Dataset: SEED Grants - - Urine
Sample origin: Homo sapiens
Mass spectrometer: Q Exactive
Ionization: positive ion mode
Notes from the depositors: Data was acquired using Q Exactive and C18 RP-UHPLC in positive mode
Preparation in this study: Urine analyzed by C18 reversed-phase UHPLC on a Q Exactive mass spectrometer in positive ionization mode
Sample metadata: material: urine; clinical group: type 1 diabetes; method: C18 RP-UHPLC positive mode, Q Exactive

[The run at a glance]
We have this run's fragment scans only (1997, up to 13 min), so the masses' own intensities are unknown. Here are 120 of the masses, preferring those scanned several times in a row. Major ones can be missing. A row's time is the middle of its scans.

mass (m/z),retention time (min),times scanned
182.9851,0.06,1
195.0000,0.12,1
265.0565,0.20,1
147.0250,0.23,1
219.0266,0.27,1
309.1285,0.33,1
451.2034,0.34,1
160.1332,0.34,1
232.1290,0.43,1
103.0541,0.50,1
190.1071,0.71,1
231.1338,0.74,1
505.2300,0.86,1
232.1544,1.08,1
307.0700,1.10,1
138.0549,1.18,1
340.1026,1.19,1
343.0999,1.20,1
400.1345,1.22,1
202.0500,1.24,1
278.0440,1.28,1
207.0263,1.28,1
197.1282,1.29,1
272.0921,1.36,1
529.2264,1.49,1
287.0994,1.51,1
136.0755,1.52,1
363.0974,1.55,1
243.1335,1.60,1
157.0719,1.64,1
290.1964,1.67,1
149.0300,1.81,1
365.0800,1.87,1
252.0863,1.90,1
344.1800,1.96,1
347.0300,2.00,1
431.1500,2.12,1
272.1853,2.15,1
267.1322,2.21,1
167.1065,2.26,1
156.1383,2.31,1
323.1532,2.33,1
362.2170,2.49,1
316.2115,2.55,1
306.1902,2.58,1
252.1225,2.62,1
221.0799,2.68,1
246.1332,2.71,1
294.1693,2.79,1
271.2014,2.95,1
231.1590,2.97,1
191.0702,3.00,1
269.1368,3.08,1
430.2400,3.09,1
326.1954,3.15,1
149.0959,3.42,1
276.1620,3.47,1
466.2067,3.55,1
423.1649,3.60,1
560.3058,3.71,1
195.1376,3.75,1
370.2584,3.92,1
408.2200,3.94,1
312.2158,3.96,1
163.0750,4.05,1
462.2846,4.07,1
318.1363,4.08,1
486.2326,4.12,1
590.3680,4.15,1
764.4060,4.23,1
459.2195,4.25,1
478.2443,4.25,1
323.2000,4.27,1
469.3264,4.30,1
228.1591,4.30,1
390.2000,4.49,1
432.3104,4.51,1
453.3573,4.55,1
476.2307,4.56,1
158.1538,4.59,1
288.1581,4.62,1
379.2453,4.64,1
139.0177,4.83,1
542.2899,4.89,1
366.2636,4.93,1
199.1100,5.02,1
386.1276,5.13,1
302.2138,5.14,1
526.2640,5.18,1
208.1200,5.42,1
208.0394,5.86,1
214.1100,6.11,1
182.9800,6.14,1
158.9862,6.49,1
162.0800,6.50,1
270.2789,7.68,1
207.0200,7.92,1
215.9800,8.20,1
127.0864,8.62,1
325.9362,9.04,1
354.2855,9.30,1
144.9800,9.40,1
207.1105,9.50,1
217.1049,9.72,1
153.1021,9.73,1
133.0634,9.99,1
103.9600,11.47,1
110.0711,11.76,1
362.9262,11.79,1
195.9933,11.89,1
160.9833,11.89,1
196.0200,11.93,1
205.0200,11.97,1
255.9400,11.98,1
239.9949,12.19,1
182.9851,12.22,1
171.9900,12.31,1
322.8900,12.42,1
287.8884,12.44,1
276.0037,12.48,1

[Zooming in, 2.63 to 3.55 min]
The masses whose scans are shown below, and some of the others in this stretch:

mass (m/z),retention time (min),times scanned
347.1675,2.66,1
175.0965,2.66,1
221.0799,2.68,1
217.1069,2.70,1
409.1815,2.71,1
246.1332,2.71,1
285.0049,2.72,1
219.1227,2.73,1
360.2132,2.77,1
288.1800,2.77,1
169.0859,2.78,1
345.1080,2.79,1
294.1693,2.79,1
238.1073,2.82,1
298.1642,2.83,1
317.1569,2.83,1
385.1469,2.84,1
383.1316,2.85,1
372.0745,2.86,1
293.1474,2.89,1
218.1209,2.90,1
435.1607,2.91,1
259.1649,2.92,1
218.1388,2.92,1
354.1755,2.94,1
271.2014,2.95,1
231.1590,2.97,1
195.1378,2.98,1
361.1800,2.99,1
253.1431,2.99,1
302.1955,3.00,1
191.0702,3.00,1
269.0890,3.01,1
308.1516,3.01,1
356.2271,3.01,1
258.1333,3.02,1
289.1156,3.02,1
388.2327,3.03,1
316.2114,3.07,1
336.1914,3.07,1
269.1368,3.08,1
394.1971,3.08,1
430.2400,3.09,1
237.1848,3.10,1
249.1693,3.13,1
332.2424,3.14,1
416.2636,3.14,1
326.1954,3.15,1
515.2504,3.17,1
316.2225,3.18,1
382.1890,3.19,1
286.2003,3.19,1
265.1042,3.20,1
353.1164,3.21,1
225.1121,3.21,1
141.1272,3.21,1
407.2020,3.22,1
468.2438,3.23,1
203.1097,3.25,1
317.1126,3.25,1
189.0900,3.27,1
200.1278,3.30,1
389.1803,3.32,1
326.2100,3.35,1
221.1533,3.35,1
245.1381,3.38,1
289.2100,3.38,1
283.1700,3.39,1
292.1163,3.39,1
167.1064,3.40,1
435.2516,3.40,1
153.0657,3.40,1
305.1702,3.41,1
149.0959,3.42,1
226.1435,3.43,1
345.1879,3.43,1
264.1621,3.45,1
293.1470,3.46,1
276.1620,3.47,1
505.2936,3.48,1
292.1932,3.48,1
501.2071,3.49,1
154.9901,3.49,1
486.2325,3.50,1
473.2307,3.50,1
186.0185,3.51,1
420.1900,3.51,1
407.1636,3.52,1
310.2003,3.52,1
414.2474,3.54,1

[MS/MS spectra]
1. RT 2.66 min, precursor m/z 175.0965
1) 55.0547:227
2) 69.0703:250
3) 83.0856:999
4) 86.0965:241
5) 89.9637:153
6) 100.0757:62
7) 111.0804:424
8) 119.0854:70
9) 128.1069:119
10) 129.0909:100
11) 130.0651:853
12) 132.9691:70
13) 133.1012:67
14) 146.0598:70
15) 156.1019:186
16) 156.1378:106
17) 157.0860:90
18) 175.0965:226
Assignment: Precursor loses CH2O2 + H2O to 111.0804. Small ions: 157.0860 C8H13O3+, 130.0651 C9H8N+, 129.0909 C7H13O2+, 111.0804 C7H11O+, 100.0757 C5H10NO+, 83.0856 C6H11+, 69.0703 C5H9+, 55.0547 C4H7+. Possible markers: 130.0651 (indole methylene).

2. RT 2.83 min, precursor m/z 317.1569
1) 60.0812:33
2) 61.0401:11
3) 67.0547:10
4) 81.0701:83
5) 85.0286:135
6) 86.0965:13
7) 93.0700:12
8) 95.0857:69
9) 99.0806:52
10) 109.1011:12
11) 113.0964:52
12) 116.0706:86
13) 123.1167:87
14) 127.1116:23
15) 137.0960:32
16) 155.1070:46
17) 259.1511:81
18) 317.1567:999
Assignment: Small ions: 155.1070 C9H15O2+, 137.0960 C9H13O+, 127.1116 C8H15O+, 123.1167 C9H15+, 116.0706 C5H10NO2+, 113.0964 C7H13O+, 109.1011 C8H13+, 99.0806 C6H11O+, 95.0857 C7H11+, 93.0700 C7H9+, 86.0965 C5H12N+, 85.0286 C4H5O2+, 81.0701 C6H9+, 67.0547 C5H7+, 60.0812 C3H10N+. Possible markers: 85.0286 (the acylcarnitine marker).

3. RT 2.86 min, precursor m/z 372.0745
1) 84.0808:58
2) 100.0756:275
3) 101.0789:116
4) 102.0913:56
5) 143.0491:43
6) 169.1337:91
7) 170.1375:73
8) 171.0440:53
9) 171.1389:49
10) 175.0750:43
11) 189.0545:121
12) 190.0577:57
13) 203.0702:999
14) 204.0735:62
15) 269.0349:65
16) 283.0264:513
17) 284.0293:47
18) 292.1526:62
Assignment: Small ions: 169.1337 C9H17N2O+, 102.0913 C5H12NO+, 100.0756 C5H10NO+, 84.0808 C5H10N+.

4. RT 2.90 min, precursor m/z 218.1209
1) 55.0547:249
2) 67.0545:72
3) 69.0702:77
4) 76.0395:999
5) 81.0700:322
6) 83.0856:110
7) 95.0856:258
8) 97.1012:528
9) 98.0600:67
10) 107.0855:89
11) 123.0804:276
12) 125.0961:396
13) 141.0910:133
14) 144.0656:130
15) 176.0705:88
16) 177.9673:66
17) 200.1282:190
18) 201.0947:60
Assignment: Ion formula probably C10H20NO2S+. This scan alone may not settle the call. Confidence 0.68.
Peak assignments: 55.0547 = C4H7+; 67.0545 = C5H7+; 69.0702 = C5H9+; 76.0395 = C2H6NO2+; 81.0700 = C6H9+; 83.0856 = C6H11+; 95.0856 = C7H11+; 97.1012 = C7H13+; 98.0600 = C5H8NO+; 107.0855 = C8H11+; 123.0804 = C8H11O+; 125.0961 = C8H13O+ (C2H7NOS lost); 141.0910 = C8H13O2+ (C2H7NS lost); 201.0947 = C10H17O2S+ (NH3 lost)

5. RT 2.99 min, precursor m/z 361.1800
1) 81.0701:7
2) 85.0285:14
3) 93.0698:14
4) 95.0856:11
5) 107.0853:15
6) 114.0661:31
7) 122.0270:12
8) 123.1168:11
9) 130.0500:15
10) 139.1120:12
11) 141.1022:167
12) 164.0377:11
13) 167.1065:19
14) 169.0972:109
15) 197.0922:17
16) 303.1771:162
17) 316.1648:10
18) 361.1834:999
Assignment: Small ions: 169.0972 C8H13N2O2+, 141.1022 C7H13N2O+, 139.1120 C9H15O+, 130.0500 C5H8NO3+, 123.1168 C9H15+, 114.0661 C4H8N3O+, 107.0853 C8H11+, 95.0856 C7H11+, 93.0698 C7H9+, 85.0285 C4H5O2+.

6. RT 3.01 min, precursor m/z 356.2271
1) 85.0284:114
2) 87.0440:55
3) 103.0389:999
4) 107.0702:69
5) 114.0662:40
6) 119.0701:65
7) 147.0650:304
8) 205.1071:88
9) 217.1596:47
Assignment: Ion C15H34NO8+, likely [M+NH4]+ of C15H30O8; structure open. Confidence 0.85.
Peak assignments: 85.0284 = C4H5O2+; 87.0440 = C4H7O2+; 103.0389 = C4H7O3+; 107.0702 = C4H11O3+; 119.0701 = C5H11O3+; 147.0650 = C6H11O4+

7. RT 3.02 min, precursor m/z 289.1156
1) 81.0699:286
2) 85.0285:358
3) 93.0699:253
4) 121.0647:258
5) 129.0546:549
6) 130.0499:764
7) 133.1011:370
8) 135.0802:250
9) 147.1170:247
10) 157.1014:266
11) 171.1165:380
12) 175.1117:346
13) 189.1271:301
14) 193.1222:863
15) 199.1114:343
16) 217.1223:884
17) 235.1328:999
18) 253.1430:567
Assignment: Ion C13H18N2NaO4+, likely [M+Na]+ of C13H18N2O4; structure open. This scan alone may not settle the call. Confidence 0.71.
Peak assignments: 81.0699 = C6H9+; 85.0285 = C4H5O2+; 93.0699 = C7H9+; 121.0647 = C8H9O+; 129.0546 = C6H9O3+; 130.0499 = C5H8NO3+; 133.1011 = C10H13+; 135.0802 = C9H11O+; 147.1170 = C11H15+; 157.1014 = C12H13+; 175.1117 = C12H15O+; 193.1222 = C12H17O2+ (CHN2NaO2 lost)

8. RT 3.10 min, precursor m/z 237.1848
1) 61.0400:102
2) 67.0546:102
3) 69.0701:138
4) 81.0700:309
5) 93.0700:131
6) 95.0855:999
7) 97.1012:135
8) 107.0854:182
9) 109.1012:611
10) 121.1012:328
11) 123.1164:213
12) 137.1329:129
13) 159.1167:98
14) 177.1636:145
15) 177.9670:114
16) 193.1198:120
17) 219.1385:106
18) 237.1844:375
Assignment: Ion C15H25O2+, likely [M+H]+ of C15H24O2; structure open. Confidence 0.84.
Peak assignments: 67.0546 = C5H7+; 69.0701 = C5H9+; 81.0700 = C6H9+; 93.0700 = C7H9+; 95.0855 = C7H11+; 97.1012 = C7H13+; 107.0854 = C8H11+; 109.1012 = C8H13+; 121.1012 = C9H13+; 123.1164 = C9H15+; 137.1329 = C10H17+; 159.1167 = C12H15+; 177.1636 = C13H21+ (C2H4O2 lost); 237.1844 = C15H25O2+ (precursor)

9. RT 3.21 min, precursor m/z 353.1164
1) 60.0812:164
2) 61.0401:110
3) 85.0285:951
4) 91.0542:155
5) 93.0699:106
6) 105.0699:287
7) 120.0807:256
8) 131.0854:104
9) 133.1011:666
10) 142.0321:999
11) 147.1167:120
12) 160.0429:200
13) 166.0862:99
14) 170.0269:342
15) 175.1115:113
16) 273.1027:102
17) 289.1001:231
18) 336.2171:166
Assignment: Composition C16H21N2O5S+; not identified further. This scan alone may not settle the call. Confidence 0.90.
Peak assignments: 60.0812 = C3H10N+; 85.0285 = C4H5O2+; 91.0542 = C7H7+; 93.0699 = C7H9+; 105.0699 = C8H9+; 120.0807 = C8H10N+; 131.0854 = C10H11+; 133.1011 = C10H13+; 142.0321 = C6H8NOS+; 147.1167 = C11H15+; 160.0429 = C6H10NO2S+; 166.0862 = C9H12NO2+; 170.0269 = C7H8NO2S+; 175.1115 = C12H15O+; 273.1027 = C12H19NO4S+•; 289.1001 = C15H17N2O2S+ (CH2O2 + H2O lost)
Possible structures for C16H22N2O6S [M+H-H2O]+ (probability): O=C(O)CCC(O)NC(CS)C(=O)NC(Cc1ccccc1)C(=O)O (in silico), p=0.10; none of these, p=0.90

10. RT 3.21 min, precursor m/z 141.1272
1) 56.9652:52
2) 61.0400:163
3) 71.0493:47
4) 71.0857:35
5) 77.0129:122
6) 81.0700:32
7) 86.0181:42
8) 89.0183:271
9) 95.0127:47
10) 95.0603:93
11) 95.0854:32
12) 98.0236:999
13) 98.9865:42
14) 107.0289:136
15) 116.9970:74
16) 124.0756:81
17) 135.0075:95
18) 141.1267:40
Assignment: Ion C9H17O+, likely [M+H]+ of C9H16O; structure open. Some main peaks are unassigned, so the spectrum may be mixed.

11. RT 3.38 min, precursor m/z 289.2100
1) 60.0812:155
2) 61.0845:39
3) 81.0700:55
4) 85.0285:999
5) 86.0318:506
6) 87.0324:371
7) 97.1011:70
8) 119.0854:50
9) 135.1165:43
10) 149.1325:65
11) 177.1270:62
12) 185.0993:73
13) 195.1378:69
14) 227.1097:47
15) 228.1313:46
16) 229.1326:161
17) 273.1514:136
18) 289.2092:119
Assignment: Small ions: 85.0285 C4H5O2+, 81.0700 C6H9+, 60.0812 C3H10N+. Possible markers: 85.0285 (the acylcarnitine marker).

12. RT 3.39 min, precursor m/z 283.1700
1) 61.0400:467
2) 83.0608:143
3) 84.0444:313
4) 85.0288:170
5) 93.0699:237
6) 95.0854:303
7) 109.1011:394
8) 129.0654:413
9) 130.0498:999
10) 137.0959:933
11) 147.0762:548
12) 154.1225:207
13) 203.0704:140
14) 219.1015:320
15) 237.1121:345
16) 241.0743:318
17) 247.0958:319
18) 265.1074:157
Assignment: Small ions: 137.0959 C9H13O+, 109.1011 C8H13+, 95.0854 C7H11+, 93.0699 C7H9+, 85.0288 C4H5O2+, 83.0608 C4H7N2+.

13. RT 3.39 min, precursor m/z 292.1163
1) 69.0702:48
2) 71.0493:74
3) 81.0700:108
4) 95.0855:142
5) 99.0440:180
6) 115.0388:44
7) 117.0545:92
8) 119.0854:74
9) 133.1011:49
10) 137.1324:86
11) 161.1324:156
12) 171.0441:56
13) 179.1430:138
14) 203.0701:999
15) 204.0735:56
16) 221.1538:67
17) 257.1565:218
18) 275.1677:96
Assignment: Small ions: 161.1324 C12H17+, 137.1324 C10H17+, 119.0854 C9H11+, 117.0545 C5H9O3+, 99.0440 C5H7O2+, 95.0855 C7H11+, 81.0700 C6H9+, 71.0493 C4H7O+.

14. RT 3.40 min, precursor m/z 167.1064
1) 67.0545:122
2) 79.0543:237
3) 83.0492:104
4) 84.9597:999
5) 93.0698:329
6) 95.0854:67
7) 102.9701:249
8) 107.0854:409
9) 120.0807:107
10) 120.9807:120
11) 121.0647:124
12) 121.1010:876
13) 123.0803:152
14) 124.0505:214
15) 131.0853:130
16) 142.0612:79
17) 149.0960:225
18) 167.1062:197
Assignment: Precursor loses H2O to 149.0960, 2 H2O to 131.0853, CH2O2 to 121.1010, C2H4O2 to 107.0854. Small ions: 149.0960 C10H13O+, 124.0505 C5H6N3O+, 123.0803 C8H11O+, 121.1010 C9H13+, 121.0647 C8H9O+, 120.0807 C8H10N+, 107.0854 C8H11+, 95.0854 C7H11+, 93.0698 C7H9+, 83.0492 C5H7O+, 79.0543 C6H7+, 67.0545 C5H7+.

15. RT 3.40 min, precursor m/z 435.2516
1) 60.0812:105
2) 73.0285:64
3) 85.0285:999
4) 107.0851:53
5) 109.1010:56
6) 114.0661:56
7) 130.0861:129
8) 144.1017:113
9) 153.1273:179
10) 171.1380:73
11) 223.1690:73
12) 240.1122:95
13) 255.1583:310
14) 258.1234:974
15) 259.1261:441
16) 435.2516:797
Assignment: Small ions: 171.1380 C10H19O2+, 153.1273 C10H17O+, 144.1017 C7H14NO2+, 130.0861 C6H12NO2+, 114.0661 C4H8N3O+, 109.1010 C8H13+, 107.0851 C8H11+, 85.0285 C4H5O2+, 73.0285 C3H5O2+, 60.0812 C3H10N+. Possible markers: 85.0285 (the acylcarnitine marker).

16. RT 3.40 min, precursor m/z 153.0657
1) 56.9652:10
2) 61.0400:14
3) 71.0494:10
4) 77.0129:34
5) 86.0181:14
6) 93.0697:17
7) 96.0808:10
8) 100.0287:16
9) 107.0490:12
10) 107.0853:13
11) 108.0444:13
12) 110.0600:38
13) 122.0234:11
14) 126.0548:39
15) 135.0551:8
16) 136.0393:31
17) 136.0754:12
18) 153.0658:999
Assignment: Likely N1-Methyl-2-pyridone-5-carboxamide, Cn1cc(C(N)=O)ccc1=O (C7H8N2O2, [M+H]+). Confidence 0.84.
Peak assignments: 71.0494 = C4H7O+ (C3H2N2O lost); 77.0129 = C4HN2+ (C3H8O2 lost); 108.0444 = C6H6NO+ (CH3NO lost); 110.0600 = C6H8NO+ (HNCO lost); 122.0234 = C6H4NO2+ (CH5N lost); 126.0548 = C6H8NO2+ (HCN lost); 135.0551 = C7H7N2O+ (H2O lost); 136.0393 = C7H6NO2+ (NH3 lost); 153.0658 = C7H9N2O2+ (precursor)
Possible structures for C7H8N2O2 [M+H]+ (probability): N1-Methyl-2-pyridone-5-carboxamide, Cn1cc(C(N)=O)ccc1=O, p=0.84; none of these, p=0.16

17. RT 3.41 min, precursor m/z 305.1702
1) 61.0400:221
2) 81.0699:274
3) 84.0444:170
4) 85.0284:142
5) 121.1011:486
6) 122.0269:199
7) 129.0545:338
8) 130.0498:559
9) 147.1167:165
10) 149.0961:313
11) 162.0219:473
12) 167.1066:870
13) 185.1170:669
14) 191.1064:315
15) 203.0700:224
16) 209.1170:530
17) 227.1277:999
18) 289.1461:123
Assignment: Formula candidates: C13H25N2O6+ 0.52. The first would be C13H24N2O6 as [M+H]+. Assuming C13H25N2O6+: peaks explained: 227.1277 C12H19O4+, 209.1170 C12H17O3+, 191.1064 C12H15O2+, 185.1170 C10H17O3+, 167.1066 C10H15O2+, 149.0961 C10H13O+, 147.1167 C11H15+, 130.0498 C5H8NO3+, 129.0545 C6H9O3+, 121.1011 C9H13+, 85.0284 C4H5O2+, 84.0444 C4H6NO+, 81.0699 C6H9+.

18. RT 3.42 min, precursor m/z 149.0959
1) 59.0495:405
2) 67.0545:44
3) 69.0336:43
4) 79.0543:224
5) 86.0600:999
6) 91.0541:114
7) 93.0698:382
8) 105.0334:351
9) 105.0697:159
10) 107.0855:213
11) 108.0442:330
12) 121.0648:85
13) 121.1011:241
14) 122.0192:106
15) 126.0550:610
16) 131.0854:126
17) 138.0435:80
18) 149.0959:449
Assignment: Composition C10H13O+; not identified further. Confidence 1.00.
Peak assignments: 59.0495 = C3H7O+ (C7H6 lost); 67.0545 = C5H7+ (C5H6O lost); 69.0336 = C4H5O+ (C6H8 lost); 79.0543 = C6H7+ (C4H6O lost); 91.0541 = C7H7+ (C3H6O lost); 93.0698 = C7H9+ (C3H4O lost); 105.0334 = C7H5O+ (C3H8 lost); 105.0697 = C8H9+ (C2H4O lost); 107.0855 = C8H11+ (C2H2O lost); 121.0648 = C8H9O+ (C2H4 lost); 121.1011 = C9H13+ (CO lost); 131.0854 = C10H11+ (H2O lost); 149.0959 = C10H13O+ (precursor)

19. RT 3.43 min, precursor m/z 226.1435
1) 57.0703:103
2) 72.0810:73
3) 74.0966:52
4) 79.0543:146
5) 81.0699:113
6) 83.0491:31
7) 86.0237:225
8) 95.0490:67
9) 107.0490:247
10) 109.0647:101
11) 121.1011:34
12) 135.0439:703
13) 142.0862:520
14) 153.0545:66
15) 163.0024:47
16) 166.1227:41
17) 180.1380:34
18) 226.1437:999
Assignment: Composition C12H20NO3+; not identified further. Confidence 0.99.
Peak assignments: 57.0703 = C4H9+; 72.0810 = C4H10N+; 74.0966 = C4H12N+; 79.0543 = C6H7+; 81.0699 = C6H9+; 83.0491 = C5H7O+; 86.0237 = C3H4NO2+; 95.0490 = C6H7O+; 107.0490 = C7H7O+; 109.0647 = C7H9O+; 121.1011 = C9H13+; 142.0862 = C7H12NO2+ (C5H8O lost); 153.0545 = C8H9O3+ (C4H11N lost); 166.1227 = C10H16NO+ (C2H4O2 lost); 180.1380 = C11H18NO+ (CH2O2 lost); 226.1437 = C12H20NO3+ (precursor)

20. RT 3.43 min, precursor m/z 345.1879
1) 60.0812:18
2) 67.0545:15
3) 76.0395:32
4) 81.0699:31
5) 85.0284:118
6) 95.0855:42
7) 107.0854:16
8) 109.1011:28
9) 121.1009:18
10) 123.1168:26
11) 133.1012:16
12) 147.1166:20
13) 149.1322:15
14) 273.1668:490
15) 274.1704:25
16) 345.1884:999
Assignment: Ion C15H30NaO7+, likely [M+Na]+ of C15H30O7; structure open. Another ion of the same compound would help confirm this. Confidence 0.89.
Peak assignments: 81.0699 = C6H9+; 85.0284 = C4H5O2+; 95.0855 = C7H11+; 109.1011 = C8H13+; 123.1168 = C9H15+; 147.1166 = C11H15+; 273.1668 = C12H26NaO5+ (C3H4O2 lost); 345.1884 = C15H30NaO7+ (precursor)

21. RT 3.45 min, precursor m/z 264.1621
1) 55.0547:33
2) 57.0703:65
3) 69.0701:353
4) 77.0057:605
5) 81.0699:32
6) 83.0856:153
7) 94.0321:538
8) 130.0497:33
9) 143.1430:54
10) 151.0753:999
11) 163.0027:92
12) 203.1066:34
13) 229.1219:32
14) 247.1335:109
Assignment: Formula candidates: C12H26NO3S+ 0.50. Assuming C12H26NO3S+: assigned ions: 143.1430 C9H19O+, 94.0321 C2H8NOS+, 83.0856 C6H11+, 77.0057 C2H5OS+, 69.0701 C5H9+, 57.0703 C4H9+.

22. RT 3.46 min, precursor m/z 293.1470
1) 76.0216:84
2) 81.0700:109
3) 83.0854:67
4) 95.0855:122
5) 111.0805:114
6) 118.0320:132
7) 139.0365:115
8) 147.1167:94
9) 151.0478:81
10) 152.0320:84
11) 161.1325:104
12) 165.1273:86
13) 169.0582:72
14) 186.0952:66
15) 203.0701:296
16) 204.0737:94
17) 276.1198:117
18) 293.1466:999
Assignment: Ion formula probably C13H22N2NaO4+. Confidence 0.59.
Peak assignments: 81.0700 = C6H9+; 83.0854 = C6H11+; 95.0855 = C7H11+; 111.0805 = C7H11O+; 139.0365 = C5H8NaO3+; 147.1167 = C11H15+; 151.0478 = C5H8N2NaO2+; 152.0320 = C5H7NNaO3+; 161.1325 = C12H17+; 165.1273 = C11H17O+; 169.0582 = C5H10N2NaO3+; 276.1198 = C13H19NNaO4+ (NH3 lost); 293.1466 = C13H22N2NaO4+ (precursor)

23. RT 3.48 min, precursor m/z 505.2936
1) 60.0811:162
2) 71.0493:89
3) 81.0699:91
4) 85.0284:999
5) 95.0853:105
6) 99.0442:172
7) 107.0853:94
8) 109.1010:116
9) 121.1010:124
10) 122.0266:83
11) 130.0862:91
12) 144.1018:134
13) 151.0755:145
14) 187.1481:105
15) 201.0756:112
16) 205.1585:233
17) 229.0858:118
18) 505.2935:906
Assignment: Formula candidates: C24H45N2O7S+ 0.28. Small ions: 144.1018 C7H14NO2+, 130.0862 C6H12NO2+, 121.1010 C9H13+, 109.1010 C8H13+, 107.0853 C8H11+, 99.0442 C5H7O2+, 95.0853 C7H11+, 85.0284 C4H5O2+, 81.0699 C6H9+, 71.0493 C4H7O+, 60.0811 C3H10N+. Possible markers: 85.0284 (the acylcarnitine marker).

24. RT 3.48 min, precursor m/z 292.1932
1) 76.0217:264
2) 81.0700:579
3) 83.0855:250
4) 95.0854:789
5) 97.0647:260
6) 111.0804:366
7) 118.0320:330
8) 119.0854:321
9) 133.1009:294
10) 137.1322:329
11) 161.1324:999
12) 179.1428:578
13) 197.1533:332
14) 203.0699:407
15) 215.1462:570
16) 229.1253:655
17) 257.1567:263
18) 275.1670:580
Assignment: Composition C14H30NO3S+; not identified further. This scan alone may not settle the call. Confidence 0.93.
Peak assignments: 81.0700 = C6H9+; 83.0855 = C6H11+; 95.0854 = C7H11+; 97.0647 = C6H9O+; 111.0804 = C7H11O+; 119.0854 = C9H11+; 133.1009 = C10H13+; 137.1322 = C10H17+; 161.1324 = C12H17+; 179.1428 = C12H19O+; 197.1533 = C12H21O2+; 215.1462 = C12H23OS+ (C2H7NO2 lost); 229.1253 = C12H21O2S+; 257.1567 = C14H25O2S+ (H2O + NH3 lost); 275.1670 = C14H27O3S+ (NH3 lost)

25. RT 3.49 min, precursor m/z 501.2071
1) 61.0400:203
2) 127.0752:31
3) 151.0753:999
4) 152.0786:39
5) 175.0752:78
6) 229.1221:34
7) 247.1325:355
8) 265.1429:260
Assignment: Formula candidates: C22H33N2O11+ 0.54. Assuming C22H33N2O11+: fragment formulas: 265.1429 C15H21O4+, 247.1325 C15H19O3+, 175.0752 C11H11O2+, 151.0753 C9H11O2+.

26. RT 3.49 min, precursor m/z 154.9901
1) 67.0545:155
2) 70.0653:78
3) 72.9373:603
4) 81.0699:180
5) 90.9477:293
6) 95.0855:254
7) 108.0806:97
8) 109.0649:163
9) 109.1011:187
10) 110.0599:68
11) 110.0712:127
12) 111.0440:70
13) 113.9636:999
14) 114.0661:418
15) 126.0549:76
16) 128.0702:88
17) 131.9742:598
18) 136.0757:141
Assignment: Probably not a sample metabolite as such: iron adduct ion, FeC4H7N2O+. Confidence 0.89.

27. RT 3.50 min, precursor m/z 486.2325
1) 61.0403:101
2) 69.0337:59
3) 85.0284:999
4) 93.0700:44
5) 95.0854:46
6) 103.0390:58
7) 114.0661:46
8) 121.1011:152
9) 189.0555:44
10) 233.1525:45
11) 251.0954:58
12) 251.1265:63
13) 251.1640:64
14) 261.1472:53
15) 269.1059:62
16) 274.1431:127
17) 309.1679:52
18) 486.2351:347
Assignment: Ion formula probably C21H37NNaO10+. Another ion of the same compound would help confirm this. Confidence 0.71.
Peak assignments: 69.0337 = C4H5O+; 85.0284 = C4H5O2+; 93.0700 = C7H9+; 95.0854 = C7H11+; 103.0390 = C4H7O3+; 121.1011 = C9H13+; 189.0555 = C11H9O3+; 251.1640 = C15H23O3+; 261.1472 = C14H22NaO3+; 309.1679 = C15H26NaO5+; 486.2351 = C21H37NNaO10+ (precursor)

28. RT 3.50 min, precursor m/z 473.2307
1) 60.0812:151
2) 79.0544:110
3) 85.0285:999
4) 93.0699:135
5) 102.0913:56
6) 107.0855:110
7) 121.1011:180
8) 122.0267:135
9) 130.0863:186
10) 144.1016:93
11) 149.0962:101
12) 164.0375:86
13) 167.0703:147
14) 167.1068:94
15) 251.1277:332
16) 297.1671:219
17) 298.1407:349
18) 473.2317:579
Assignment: Ion formula probably C22H37N2O7S+. Confidence 0.78.
Peak assignments: 60.0812 = C3H10N+; 79.0544 = C6H7+; 85.0285 = C4H5O2+; 93.0699 = C7H9+; 102.0913 = C5H12NO+; 107.0855 = C8H11+; 121.1011 = C9H13+; 122.0267 = C3H8NO2S+; 130.0863 = C6H12NO2+; 144.1016 = C7H14NO2+; 149.0962 = C10H13O+; 164.0375 = C5H10NO3S+; 167.0703 = C9H11O3+; 167.1068 = C10H15O2+; 251.1277 = C14H19O4+; 297.1671 = C20H25S+; 298.1407 = C15H22O6+•; 473.2317 = C22H37N2O7S+ (precursor)
Possible structures for C22H36N2O7S [M+H]+ (probability): CCC=CCC=CC(CC(=O)OC(CC(=O)[O-])C[N+](C)(C)C)SCC(NC(C)=O)C(=O)O (in silico), p=0.13; none of these, p=0.87

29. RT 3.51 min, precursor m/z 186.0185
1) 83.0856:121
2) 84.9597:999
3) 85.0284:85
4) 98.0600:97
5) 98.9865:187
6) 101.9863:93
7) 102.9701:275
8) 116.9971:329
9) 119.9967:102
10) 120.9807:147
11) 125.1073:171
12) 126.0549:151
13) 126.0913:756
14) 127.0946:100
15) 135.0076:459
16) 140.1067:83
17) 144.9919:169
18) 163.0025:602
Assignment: No confident match or formula.

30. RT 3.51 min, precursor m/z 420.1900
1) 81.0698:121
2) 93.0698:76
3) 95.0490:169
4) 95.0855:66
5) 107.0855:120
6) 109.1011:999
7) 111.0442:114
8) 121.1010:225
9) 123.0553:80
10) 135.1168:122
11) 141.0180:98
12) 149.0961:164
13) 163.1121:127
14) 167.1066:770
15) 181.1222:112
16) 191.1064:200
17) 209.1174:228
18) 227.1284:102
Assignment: Small ions: 163.1121 C11H15O+, 149.0961 C10H13O+, 135.1168 C10H15+, 123.0553 C6H7N2O+, 121.1010 C9H13+, 111.0442 C6H7O2+, 109.1011 C8H13+, 107.0855 C8H11+, 95.0855 C7H11+, 95.0490 C6H7O+, 93.0698 C7H9+, 81.0698 C6H9+.

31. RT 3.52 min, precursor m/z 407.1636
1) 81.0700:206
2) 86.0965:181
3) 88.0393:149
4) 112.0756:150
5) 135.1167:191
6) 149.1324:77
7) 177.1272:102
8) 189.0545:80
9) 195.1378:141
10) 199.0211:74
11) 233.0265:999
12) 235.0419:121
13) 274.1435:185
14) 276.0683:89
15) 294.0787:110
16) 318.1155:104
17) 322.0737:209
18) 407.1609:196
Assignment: Ion C20H27N2O5S+, likely [M+H]+ of C20H26N2O5S; structure open. This scan alone may not settle the call. Confidence 0.72.
Peak assignments: 81.0700 = C6H9+; 86.0965 = C5H12N+; 88.0393 = C3H6NO2+; 112.0756 = C6H10NO+; 135.1167 = C10H15+; 149.1324 = C11H17+; 177.1272 = C12H17O+; 189.0545 = C11H9O3+; 195.1378 = C12H19O2+; 199.0211 = C12H7OS+; 233.0265 = C12H9O3S+; 235.0419 = C12H11O3S+; 274.1435 = C16H20NO3+; 276.0683 = C14H14NO3S+; 294.0787 = C14H16NO4S+; 318.1155 = C17H20NO3S+ (C3H7NO2 lost); 322.0737 = C15H16NO5S+ (C5H11N lost); 407.1609 = C20H27N2O5S+ (precursor)

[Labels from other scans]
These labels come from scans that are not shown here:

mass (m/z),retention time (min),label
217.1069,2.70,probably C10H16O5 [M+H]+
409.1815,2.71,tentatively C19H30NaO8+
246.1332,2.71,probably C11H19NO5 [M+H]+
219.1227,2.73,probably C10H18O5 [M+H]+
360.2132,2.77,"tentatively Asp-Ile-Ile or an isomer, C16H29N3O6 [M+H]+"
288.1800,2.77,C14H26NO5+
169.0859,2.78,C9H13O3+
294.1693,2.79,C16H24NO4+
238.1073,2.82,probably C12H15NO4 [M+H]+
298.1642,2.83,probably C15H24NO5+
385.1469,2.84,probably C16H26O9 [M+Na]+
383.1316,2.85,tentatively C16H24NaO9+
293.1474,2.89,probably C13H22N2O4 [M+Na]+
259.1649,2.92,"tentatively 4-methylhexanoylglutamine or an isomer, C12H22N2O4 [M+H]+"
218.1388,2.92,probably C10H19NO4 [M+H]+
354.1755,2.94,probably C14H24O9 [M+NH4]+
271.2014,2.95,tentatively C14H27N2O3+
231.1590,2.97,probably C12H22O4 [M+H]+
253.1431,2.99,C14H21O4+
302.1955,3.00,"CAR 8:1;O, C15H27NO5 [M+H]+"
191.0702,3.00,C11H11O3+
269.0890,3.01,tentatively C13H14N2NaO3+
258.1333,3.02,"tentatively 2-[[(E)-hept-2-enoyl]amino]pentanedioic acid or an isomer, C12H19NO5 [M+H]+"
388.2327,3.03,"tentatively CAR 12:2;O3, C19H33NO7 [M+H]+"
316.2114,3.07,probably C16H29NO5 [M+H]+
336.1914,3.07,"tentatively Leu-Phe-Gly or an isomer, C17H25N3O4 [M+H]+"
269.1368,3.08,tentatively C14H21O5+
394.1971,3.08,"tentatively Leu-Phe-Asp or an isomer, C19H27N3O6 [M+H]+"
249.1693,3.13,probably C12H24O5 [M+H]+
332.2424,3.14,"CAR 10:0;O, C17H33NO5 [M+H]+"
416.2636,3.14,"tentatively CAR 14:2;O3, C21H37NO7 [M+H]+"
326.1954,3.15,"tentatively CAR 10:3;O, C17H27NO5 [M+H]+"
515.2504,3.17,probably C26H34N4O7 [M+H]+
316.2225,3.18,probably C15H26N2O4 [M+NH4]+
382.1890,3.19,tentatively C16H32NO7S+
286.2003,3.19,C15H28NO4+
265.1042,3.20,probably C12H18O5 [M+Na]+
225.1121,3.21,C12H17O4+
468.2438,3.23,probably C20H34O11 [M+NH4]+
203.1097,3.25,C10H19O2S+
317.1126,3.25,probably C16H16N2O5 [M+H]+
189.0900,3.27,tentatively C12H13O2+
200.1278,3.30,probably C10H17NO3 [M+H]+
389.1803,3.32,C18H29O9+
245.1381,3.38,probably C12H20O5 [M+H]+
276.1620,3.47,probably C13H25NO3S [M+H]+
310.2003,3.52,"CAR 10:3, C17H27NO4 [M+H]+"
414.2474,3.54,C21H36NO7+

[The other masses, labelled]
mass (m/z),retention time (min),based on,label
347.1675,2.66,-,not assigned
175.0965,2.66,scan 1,not assigned
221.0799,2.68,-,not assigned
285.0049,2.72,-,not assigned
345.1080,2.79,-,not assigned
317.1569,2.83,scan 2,not assigned
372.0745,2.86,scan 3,not assigned
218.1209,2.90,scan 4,tentatively C10H20NO2S+
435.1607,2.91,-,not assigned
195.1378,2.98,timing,probably [M+H-2H2O]+ of the molecule that gives 231.1590 (C12H22O4)
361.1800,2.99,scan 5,not assigned
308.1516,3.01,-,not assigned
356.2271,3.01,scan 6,probably C15H30O8 [M+NH4]+
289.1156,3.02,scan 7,probably C13H18N2O4 [M+Na]+
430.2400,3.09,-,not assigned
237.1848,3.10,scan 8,probably C15H24O2 [M+H]+
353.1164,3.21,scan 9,probably C16H21N2O5S+
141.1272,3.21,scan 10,probably C9H16O [M+H]+ (the spectrum may be mixed)
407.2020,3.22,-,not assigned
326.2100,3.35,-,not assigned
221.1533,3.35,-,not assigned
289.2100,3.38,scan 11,not assigned
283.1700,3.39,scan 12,not assigned
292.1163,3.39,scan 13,not assigned
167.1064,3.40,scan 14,not assigned
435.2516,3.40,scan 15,not assigned
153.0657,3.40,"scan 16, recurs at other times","likely N1-Methyl-2-pyridone-5-carboxamide, C7H8N2O2 [M+H]+ (perhaps background, or a peak's tail)"
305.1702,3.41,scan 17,not assigned
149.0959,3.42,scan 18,C10H13O+
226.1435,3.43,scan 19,C12H20NO3+
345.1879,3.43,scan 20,probably C15H30O7 [M+Na]+
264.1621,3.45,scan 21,not assigned
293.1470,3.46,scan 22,tentatively C13H22N2NaO4+
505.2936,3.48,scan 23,not assigned
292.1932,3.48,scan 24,probably C14H30NO3S+
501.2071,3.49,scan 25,not assigned
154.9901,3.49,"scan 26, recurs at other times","probably an iron adduct ion (perhaps background, or a peak's tail)"
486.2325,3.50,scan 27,tentatively C21H37NNaO10+
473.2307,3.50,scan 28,tentatively C22H37N2O7S+
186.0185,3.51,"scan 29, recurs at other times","not assigned (perhaps background, or a peak's tail)"
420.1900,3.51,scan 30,not assigned
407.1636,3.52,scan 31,probably C20H26N2O5S [M+H]+

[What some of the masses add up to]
- At 2.97 min, 2 masses probably come from one molecule, C12H22O4: 231.1590 [M+H]+ and 195.1378 [M+H-2H2O]+.